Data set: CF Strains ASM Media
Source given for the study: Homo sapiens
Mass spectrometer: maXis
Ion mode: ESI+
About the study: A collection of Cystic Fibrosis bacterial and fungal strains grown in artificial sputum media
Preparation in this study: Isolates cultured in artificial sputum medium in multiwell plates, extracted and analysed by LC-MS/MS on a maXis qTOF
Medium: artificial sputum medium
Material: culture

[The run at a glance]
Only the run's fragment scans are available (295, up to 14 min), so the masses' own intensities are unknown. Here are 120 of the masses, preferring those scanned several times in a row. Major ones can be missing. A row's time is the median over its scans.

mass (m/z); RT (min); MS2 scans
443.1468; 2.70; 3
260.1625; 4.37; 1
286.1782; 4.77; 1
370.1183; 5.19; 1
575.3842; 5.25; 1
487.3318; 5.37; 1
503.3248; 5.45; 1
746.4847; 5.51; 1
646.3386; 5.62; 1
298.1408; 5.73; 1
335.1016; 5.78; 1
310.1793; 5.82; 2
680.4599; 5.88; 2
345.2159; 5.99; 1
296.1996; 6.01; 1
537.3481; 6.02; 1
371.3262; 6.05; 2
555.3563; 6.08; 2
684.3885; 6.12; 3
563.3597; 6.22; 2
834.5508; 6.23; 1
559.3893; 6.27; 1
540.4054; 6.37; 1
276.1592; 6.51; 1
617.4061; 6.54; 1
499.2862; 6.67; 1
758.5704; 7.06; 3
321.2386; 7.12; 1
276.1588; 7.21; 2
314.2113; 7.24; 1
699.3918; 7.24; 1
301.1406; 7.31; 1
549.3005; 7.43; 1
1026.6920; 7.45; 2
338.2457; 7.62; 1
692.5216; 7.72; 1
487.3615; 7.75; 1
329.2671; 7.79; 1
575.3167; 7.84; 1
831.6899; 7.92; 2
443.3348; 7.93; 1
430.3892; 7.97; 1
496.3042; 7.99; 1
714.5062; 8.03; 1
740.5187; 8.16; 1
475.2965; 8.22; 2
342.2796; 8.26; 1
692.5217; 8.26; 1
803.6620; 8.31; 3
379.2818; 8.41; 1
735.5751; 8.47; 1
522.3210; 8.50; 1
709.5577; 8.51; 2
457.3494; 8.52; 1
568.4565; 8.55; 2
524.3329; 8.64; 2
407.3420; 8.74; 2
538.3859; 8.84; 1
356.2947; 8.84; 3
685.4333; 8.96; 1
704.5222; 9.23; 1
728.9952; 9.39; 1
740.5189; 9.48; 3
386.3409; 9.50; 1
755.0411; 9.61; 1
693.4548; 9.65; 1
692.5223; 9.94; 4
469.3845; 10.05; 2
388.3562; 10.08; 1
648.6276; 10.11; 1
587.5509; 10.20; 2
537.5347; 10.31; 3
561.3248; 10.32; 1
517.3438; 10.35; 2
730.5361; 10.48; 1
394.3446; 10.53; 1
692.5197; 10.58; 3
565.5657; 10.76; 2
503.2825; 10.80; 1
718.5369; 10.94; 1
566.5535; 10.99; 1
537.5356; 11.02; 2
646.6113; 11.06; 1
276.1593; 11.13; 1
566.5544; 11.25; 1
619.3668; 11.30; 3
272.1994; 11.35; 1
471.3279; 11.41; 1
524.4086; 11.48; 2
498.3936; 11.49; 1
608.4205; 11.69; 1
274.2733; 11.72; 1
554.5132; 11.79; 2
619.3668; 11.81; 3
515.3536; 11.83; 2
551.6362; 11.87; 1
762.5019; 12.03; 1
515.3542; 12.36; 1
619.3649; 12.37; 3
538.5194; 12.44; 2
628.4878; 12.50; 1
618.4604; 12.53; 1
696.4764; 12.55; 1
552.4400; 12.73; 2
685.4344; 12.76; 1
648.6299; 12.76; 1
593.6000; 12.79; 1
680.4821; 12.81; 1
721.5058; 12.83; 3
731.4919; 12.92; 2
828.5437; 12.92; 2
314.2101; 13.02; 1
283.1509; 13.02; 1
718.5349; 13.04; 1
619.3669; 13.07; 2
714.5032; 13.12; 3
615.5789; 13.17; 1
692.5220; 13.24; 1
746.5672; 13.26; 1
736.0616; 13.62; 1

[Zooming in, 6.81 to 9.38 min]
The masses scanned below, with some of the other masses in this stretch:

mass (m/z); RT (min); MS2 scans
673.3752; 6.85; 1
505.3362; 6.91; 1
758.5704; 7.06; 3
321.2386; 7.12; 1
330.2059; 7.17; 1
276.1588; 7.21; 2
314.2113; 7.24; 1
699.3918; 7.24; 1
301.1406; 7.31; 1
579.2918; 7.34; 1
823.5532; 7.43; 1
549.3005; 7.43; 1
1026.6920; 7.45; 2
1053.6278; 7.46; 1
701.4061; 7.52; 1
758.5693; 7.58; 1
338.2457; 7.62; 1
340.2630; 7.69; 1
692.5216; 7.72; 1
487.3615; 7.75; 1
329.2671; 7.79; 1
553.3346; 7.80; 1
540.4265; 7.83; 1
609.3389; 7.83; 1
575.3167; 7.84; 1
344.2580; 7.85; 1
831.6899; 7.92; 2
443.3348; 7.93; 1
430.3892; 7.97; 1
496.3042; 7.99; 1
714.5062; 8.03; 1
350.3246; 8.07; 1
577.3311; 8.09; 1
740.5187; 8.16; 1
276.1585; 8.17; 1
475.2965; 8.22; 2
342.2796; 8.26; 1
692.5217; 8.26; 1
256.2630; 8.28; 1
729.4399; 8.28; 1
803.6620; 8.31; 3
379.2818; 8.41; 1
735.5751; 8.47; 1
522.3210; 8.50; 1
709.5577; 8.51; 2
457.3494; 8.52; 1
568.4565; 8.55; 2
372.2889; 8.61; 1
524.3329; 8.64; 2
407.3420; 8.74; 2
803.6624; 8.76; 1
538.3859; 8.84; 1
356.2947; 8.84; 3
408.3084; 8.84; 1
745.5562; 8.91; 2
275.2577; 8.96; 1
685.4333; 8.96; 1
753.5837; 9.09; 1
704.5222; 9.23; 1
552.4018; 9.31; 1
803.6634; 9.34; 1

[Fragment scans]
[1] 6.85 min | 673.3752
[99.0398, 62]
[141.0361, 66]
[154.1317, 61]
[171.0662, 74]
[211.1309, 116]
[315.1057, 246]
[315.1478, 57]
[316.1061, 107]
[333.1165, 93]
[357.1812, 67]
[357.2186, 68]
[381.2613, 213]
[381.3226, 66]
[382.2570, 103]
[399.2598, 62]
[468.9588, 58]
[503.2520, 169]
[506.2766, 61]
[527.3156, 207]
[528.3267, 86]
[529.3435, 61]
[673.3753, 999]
Best ion formula, uncertain: C32H58NaO13+. (p = 0.57).
Chance of each structure for C32H58O13 [M+Na]+:
0.38 Rha-Rha-C10-C10, CCCCCCCC(CC(=O)O)OC(=O)CC(CCCCCCC)OC1OC(C)C(O)C(O)C1OC1OC(C)C(O)C(O)C1O
0.05 CCCCCCCC(CC(=O)O)OC(=O)CC(CCCCCCC)OC1OC(C)C(O)C(OC2OC(C)C(O)C(O)C2O)C1O
0.57 something else
Peaks:
171.0662 C8H11O4+
211.1309 C10H20NaO3+
399.2598 C18H39O9+
503.2520 C24H39O11+
527.3156 C26H48NaO9+
673.3753 precursor

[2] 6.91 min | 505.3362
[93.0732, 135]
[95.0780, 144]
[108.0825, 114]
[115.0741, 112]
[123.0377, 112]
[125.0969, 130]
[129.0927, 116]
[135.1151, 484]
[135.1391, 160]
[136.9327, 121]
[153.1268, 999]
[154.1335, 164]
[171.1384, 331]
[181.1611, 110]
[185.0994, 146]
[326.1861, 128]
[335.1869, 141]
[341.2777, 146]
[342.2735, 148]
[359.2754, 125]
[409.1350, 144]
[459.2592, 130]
[M+H]+ of C26H48O9; a weak lead is Rha-C10-C10, CCCCCCCC(CC(=O)O)OC(=O)CC(CCCCCCC)OC1OC(C)C(O)C(O)C1O or something close to it. Much of the strong signal is not assigned to this ion.

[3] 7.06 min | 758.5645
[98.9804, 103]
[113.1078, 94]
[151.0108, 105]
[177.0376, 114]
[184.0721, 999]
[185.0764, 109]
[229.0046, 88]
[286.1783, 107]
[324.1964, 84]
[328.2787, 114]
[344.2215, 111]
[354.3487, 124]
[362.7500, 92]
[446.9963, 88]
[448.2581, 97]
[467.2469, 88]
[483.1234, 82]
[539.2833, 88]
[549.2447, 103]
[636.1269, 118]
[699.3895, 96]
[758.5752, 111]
A weak lead: PC 34:2, C42H80NO8P, [M+H]+. (p = 0.52).
Peaks:
184.0721 C5H15NO4P+
324.1964 C21H26NO2+
758.5752 precursor

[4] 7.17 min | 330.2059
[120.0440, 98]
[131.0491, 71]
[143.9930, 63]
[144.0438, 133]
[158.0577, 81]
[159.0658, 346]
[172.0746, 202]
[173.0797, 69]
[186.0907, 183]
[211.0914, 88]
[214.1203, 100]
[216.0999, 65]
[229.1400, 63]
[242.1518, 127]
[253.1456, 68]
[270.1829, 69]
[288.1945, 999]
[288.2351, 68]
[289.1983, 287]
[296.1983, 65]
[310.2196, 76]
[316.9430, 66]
Best ion formula, uncertain: C20H28NO3+. (p = 0.59).
Chance of each structure for C20H27NO3 [M+H]+:
0.13 9-(4-oxo-1H-quinolin-2-yl)nonyl acetate, CC(=O)OCCCCCCCCCc1cc(=O)c2ccccc2[nH]1
0.87 something else
Peaks:
120.0440 C7H6NO+
131.0491 C9H7O+
144.0438 C9H6NO+
172.0746 C11H10NO+
186.0907 C12H12NO+
288.1945 C18H26NO2+

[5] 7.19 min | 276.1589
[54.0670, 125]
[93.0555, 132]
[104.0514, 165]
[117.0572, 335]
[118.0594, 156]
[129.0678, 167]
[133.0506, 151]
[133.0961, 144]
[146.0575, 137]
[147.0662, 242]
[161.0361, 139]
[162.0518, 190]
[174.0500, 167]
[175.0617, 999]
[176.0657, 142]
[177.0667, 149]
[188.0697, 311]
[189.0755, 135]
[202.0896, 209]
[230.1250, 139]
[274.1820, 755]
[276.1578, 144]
Likely formula C16H21NO3 ([M+H]+, ion C16H22NO3+). Much of the strong signal is not assigned to this ion.

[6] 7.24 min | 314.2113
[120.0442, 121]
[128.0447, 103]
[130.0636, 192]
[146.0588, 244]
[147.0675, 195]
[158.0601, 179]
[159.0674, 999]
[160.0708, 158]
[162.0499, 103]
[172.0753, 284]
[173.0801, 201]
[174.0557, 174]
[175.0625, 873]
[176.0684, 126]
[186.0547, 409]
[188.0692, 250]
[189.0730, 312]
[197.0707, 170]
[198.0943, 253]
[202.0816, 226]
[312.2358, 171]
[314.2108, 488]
Likely formula C20H27NO2 ([M+H]+, ion C20H28NO2+). (p = 0.78). Class: Quinolines and derivatives.
Chance of each structure for C20H27NO2 [M+H]+:
0.18 1-hydroxy-2-[(Z)-undec-4-enyl]quinolin-4-one, CCCCCCC=CCCCc1cc(=O)c2ccccc2n1O
0.10 2-((Z)-undec-4'-enyl)-4-hydroxyquinoline N-oxide, CCCCCCC=CCCCc1cc(O)c2ccccc2[n+]1[O-]
0.07 1-methoxy-3-methyl-2-[(E)-non-2-enyl]quinolin-4-one, CCCCCCC=CCc1c(C)c(=O)c2ccccc2n1OC
0.65 something else
Peaks:
120.0442 C7H6NO+
146.0588 C9H8NO+
158.0601 C10H8NO+
172.0753 C11H10NO+
174.0557 C10H8NO2+
186.0547 C11H8NO2+
188.0692 C11H10NO2+
314.2108 precursor

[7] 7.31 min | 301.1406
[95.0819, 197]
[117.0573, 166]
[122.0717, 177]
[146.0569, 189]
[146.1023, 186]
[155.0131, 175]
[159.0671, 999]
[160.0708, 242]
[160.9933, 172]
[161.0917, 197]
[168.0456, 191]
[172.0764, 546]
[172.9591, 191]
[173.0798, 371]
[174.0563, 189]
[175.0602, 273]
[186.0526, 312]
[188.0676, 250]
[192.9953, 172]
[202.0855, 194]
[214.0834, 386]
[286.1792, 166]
Ion formula C16H22NaO4+; adduct and structure open. This ion alone may not settle the call. Much of the strong signal is not assigned to this ion.

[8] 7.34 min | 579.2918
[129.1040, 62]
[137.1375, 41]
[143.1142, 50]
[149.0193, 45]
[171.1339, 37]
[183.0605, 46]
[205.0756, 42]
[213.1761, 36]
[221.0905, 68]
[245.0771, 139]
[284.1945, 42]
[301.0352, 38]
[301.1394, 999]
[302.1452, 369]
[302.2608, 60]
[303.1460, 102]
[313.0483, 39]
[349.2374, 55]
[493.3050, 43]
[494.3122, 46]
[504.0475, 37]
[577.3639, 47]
Best ion formula, uncertain: C32H44NaO8+. This scan alone may not settle the call. (p = 0.69).
Peaks:
245.0771 C12H14NaO4+
301.1394 C16H22NaO4+

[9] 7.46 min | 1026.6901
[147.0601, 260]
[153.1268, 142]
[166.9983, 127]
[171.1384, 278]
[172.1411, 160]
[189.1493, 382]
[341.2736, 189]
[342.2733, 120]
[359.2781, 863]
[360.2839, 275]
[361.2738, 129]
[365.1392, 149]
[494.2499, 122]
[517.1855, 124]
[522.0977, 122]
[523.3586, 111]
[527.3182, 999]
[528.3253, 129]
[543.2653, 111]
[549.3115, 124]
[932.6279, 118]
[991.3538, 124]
Best ion formula, uncertain: C52H100NO18+. This ion alone may not settle the call.

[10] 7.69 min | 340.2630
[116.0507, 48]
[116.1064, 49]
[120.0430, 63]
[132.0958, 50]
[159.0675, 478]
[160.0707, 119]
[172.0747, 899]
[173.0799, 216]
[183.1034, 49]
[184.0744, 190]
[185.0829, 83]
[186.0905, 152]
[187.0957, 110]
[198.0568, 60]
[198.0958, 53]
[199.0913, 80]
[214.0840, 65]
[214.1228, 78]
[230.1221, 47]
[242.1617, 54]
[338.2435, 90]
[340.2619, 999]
Best ion formula, uncertain: C23H34NO+. (p = 0.59). Class: Quinolines and derivatives.
Peaks:
116.0507 C8H6N+
116.1064 C6H14NO+
172.0747 C11H10NO+
186.0905 C12H12NO+
214.1228 C14H16NO+
340.2619 precursor

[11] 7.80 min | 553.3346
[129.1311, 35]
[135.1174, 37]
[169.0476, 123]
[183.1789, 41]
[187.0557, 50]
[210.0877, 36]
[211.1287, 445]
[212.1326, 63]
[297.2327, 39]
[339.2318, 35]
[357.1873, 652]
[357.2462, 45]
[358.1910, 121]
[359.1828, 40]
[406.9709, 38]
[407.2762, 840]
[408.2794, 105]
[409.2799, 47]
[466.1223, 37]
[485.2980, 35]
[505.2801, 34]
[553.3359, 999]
Best ion formula, uncertain: C28H50NaO9+. This ion alone may not settle the call. (p = 0.67).
Peaks:
135.1174 C10H15+
169.0476 C6H10NaO4+
357.1873 C16H30NaO7+
407.2762 C22H40NaO5+
553.3359 precursor

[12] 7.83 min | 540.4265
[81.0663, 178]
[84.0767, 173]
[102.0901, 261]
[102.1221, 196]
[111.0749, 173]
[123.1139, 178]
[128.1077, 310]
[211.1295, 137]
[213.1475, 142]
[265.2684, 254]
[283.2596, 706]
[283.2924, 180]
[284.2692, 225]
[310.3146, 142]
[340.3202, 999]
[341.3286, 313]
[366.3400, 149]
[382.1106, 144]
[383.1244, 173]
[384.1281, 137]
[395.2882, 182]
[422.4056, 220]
Best ion formula, uncertain: C31H58NO6+. Much of the strong signal is not assigned to this ion.

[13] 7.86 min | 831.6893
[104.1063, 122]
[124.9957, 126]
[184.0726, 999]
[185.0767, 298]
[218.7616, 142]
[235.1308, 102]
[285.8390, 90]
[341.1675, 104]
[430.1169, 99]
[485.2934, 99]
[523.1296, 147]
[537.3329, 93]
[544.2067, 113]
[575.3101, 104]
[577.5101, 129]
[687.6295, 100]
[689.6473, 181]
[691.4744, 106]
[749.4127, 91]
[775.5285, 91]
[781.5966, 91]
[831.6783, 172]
Best ion formula, uncertain: C47H96N2O7P+. This scan alone may not settle the call. (p = 0.70).
Peaks:
104.1063 C5H14NO+
184.0726 C5H15NO4P+
577.5101 C32H70N2O4P+

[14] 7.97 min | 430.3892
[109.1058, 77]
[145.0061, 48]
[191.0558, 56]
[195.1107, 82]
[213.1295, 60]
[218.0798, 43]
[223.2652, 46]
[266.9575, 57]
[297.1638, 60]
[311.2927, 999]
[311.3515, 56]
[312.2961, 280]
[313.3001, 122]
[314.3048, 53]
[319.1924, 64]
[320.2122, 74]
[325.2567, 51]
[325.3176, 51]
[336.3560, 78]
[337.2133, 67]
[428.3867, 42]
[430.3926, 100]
Best ion formula, uncertain: C25H52NO4+. (p = 0.73).
Peaks:
311.2927 C20H39O2+

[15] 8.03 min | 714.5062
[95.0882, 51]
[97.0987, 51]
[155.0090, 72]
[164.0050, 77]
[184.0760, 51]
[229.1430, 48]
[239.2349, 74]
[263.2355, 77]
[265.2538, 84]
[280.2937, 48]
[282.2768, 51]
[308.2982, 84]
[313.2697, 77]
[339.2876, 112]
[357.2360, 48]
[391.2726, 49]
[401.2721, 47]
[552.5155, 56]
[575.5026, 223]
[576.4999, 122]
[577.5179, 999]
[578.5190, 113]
A weak lead: PE 34:3, C39H72NO8P, [M+H]+. (p = 0.57).
Peaks:
155.0090 C3H8O5P+
184.0760 C12H10NO+
229.1430 C12H21O4+
263.2355 C18H31O+
265.2538 C18H33O+
282.2768 C18H36NO+
339.2876 C21H39O3+
552.5155 C38H66NO+
575.5026 C37H67O4+
576.4999 C36H66NO4+
577.5179 C37H69O4+

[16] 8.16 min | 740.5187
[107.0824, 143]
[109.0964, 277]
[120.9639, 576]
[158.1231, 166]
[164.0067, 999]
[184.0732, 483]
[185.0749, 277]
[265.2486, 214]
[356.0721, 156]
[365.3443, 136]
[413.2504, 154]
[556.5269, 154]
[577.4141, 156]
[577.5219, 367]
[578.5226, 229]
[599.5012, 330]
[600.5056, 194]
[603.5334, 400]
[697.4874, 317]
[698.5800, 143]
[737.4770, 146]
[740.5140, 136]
Best ion formula, uncertain: C39H76NNaO8P+. This scan alone may not settle the call. (p = 0.71).
Peaks:
265.2486 C16H34NaO+
365.3443 C24H45O2+
556.5269 C34H70NO4+
577.5219 C37H69O4+
599.5012 C37H68NaO4+
600.5056 C33H72NNaO4P+
603.5334 C37H72NaO4+
740.5140 precursor

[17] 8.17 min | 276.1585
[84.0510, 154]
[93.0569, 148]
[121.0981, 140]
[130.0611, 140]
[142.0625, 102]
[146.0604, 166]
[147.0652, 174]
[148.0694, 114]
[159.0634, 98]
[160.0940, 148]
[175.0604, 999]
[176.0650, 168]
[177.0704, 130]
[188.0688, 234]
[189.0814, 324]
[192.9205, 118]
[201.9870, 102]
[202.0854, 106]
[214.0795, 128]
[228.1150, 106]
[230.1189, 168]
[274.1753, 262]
Likely formula C16H21NO3 ([M+H]+, ion C16H22NO3+). Much of the strong signal is not assigned to this ion.

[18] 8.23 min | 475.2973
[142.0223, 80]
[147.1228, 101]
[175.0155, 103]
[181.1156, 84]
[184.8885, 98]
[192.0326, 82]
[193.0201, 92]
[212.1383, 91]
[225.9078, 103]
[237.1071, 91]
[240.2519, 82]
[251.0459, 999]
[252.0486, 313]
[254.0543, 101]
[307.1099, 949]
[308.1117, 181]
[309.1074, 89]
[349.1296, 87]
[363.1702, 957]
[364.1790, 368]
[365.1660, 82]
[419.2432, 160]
Best ion formula, uncertain: C28H44O4P+. (p = 0.59). Class: Organic phosphoric acids and derivatives.
Chance of each structure for C28H43O4P [M+H]+:
0.29 CC(C)(C)CC(C)(C)c1ccc(OP(=O)(O)Oc2ccc(C(C)(C)CC(C)(C)C)cc2)cc1
0.16 bis(4-tert-butylphenyl) 2-ethylhexyl phosphate, CCCCC(CC)COP(=O)(Oc1ccc(C(C)(C)C)cc1)Oc1ccc(C(C)(C)C)cc1
0.04 2-hexyldecyl diphenyl phosphate, CCCCCCCCC(CCCCCC)COP(=O)(Oc1ccccc1)Oc1ccccc1
0.03 bis(2,4-ditert-butylphenyl) hydrogen phosphate, CC(C)(C)c1ccc(OP(=O)(O)Oc2ccc(C(C)(C)C)cc2C(C)(C)C)c(C(C)(C)C)c1
0.48 something else
Peaks:
175.0155 C6H8O4P+
251.0459 C12H12O4P+
307.1099 C16H20O4P+
363.1702 C20H28O4P+

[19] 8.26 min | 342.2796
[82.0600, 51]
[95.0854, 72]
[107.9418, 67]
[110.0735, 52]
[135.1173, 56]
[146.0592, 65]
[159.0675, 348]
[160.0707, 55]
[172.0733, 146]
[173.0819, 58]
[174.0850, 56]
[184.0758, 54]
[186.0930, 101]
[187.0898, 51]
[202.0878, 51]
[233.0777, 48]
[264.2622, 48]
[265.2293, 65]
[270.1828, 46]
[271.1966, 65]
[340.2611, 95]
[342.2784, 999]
Best ion formula, uncertain: C23H36NO+.

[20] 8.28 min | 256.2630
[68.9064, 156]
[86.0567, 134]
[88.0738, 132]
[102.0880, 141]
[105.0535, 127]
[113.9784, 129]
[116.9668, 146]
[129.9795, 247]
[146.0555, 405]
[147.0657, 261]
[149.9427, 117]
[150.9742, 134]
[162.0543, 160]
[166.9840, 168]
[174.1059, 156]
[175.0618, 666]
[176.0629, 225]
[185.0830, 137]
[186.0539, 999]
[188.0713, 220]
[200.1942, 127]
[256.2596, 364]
Best ion formula, uncertain: C16H34NO+. This scan alone may not settle the call. Much of the strong signal is not assigned to this ion.

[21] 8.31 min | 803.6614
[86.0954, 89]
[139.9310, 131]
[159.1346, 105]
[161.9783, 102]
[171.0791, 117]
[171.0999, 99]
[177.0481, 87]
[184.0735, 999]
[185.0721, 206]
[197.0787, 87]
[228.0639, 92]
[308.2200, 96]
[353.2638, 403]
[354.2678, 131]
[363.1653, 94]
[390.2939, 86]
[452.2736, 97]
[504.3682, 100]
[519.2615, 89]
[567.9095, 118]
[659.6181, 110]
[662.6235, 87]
Best ion formula, uncertain: C45H92N2O7P+.
Peaks:
86.0954 C5H12N+
184.0735 C5H15NO4P+
452.2736 C21H43NO7P+
662.6235 C39H85NO4P+

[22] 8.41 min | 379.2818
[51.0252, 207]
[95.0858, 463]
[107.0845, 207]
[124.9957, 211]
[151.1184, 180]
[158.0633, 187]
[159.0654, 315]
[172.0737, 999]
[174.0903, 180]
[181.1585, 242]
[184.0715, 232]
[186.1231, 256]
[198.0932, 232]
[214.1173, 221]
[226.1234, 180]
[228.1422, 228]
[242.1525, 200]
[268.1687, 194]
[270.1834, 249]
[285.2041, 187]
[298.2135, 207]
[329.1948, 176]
Fragments with one fitting formula: 95.0858 C7H11+. Ranked ion formulas (unconfirmed): C23H39O4+ 0.10. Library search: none.

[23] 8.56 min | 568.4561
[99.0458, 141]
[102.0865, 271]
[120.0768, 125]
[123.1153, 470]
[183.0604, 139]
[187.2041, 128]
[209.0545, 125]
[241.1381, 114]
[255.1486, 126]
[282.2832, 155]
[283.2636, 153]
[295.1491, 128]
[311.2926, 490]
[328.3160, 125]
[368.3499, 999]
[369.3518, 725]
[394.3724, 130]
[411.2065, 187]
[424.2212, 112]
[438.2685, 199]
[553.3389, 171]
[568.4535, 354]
Best ion formula, uncertain: C33H62NO6+. This scan alone may not settle the call. Much of the strong signal is not assigned to this ion.

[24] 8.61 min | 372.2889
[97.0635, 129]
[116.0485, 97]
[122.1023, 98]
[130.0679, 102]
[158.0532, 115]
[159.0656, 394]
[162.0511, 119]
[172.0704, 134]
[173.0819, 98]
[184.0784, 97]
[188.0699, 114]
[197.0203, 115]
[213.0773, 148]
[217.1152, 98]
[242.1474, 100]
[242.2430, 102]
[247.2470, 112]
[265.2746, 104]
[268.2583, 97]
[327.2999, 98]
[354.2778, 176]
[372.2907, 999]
Best ion formula, uncertain: C24H38NO2+.

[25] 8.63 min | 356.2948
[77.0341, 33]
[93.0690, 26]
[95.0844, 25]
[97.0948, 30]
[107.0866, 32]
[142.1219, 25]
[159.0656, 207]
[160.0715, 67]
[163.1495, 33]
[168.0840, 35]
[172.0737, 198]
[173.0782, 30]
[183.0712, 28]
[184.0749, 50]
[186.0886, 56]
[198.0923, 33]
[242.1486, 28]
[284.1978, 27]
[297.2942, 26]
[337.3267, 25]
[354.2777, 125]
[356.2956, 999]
Best ion formula, uncertain: C24H38NO+. This scan alone may not settle the call.

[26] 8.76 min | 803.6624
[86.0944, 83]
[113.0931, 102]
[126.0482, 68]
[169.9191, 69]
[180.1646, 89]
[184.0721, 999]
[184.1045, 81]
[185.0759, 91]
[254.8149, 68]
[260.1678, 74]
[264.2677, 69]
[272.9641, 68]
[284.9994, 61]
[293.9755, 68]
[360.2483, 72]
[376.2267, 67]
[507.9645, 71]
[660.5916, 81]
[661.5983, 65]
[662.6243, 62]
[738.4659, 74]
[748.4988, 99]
Best ion formula, uncertain: C45H92N2O7P+.
Peaks:
184.0721 C5H15NO4P+
264.2677 C18H34N+
660.5916 C42H78NO4+
662.6243 C39H85NO4P+

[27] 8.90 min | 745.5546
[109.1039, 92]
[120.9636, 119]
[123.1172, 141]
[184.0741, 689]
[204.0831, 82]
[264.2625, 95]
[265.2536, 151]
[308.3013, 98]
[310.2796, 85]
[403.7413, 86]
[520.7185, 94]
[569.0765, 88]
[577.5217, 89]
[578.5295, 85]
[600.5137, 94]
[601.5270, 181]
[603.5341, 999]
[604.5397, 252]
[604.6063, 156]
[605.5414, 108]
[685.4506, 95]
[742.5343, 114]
Best ion formula, uncertain: C40H78N2O8P+. This scan alone may not settle the call. (p = 0.70).
Peaks:
123.1172 C9H15+
184.0741 C5H15NO4P+
265.2536 C18H33O+
578.5295 C33H73NO4P+
600.5137 C35H71NO4P+

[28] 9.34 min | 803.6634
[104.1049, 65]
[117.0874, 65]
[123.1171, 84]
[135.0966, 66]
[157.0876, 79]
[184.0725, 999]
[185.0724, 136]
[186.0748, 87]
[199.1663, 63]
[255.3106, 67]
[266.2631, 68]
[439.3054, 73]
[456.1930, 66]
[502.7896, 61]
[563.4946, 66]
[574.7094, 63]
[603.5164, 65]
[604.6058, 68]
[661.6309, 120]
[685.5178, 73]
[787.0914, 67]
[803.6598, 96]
Likely the lipid SM 40:1;O3 (C45H91N2O7P, [M+H]+). (p = 0.74).
Peaks:
123.1171 C9H15+
184.0725 C5H15NO4P+
563.4946 C31H68N2O4P+
604.6058 C40H78NO2+
661.6309 C40H86O4P+
803.6598 precursor

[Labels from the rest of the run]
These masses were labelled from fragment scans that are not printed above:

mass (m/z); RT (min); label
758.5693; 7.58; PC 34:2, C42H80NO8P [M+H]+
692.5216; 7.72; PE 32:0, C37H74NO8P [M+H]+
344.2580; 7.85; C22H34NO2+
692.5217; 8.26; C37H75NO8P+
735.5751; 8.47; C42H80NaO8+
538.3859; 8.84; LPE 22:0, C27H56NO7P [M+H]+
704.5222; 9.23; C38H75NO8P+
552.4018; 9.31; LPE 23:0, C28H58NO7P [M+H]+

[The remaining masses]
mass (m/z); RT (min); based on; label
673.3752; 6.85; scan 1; tentatively C32H58NaO13+
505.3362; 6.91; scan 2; tentatively Rha-C10-C10 or an isomer, C26H48O9 [M+H]+ (the spectrum may be mixed)
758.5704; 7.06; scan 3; tentatively PC 34:2, C42H80NO8P [M+H]+
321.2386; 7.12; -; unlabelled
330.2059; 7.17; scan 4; tentatively C20H28NO3+
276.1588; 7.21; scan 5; probably C16H21NO3 [M+H]+ (the spectrum may be mixed)
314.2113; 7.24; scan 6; probably C20H27NO2 [M+H]+
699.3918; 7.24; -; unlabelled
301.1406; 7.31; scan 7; probably C16H22NaO4+ (the spectrum may be mixed)
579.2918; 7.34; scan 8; tentatively C32H44NaO8+
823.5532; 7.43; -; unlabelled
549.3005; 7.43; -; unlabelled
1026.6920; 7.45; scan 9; tentatively C52H100NO18+
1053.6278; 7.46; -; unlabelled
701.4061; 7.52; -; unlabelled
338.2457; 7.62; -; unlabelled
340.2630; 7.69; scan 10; tentatively C23H34NO+
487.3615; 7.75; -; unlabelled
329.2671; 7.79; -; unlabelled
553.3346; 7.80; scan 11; tentatively C28H50NaO9+
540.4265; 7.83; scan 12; tentatively C31H58NO6+ (the spectrum may be mixed)
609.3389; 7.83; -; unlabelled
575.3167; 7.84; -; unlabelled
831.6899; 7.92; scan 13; tentatively C47H96N2O7P+
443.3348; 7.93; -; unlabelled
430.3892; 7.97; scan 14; tentatively C25H52NO4+
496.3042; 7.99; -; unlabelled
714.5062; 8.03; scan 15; tentatively PE 34:3, C39H72NO8P [M+H]+
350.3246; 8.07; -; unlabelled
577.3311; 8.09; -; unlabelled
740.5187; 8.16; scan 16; tentatively C39H76NNaO8P+
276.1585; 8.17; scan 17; probably C16H21NO3 [M+H]+ (the spectrum may be mixed)
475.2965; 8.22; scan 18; tentatively C28H44O4P+
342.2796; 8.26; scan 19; tentatively C23H36NO+
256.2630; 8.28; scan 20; tentatively C16H34NO+ (the spectrum may be mixed)
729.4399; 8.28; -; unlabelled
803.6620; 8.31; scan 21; tentatively C45H92N2O7P+
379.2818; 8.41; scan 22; unlabelled
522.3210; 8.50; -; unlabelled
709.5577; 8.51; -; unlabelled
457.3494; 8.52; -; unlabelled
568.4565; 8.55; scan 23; tentatively C33H62NO6+ (the spectrum may be mixed)
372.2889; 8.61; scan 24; tentatively C24H38NO2+
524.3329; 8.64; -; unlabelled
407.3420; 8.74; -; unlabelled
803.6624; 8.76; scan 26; tentatively C45H92N2O7P+
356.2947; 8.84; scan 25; tentatively C24H38NO+
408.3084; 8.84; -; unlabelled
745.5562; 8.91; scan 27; tentatively C40H78N2O8P+
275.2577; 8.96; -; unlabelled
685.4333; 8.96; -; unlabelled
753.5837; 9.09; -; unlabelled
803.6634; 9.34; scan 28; likely SM 40:1;O3, C45H91N2O7P [M+H]+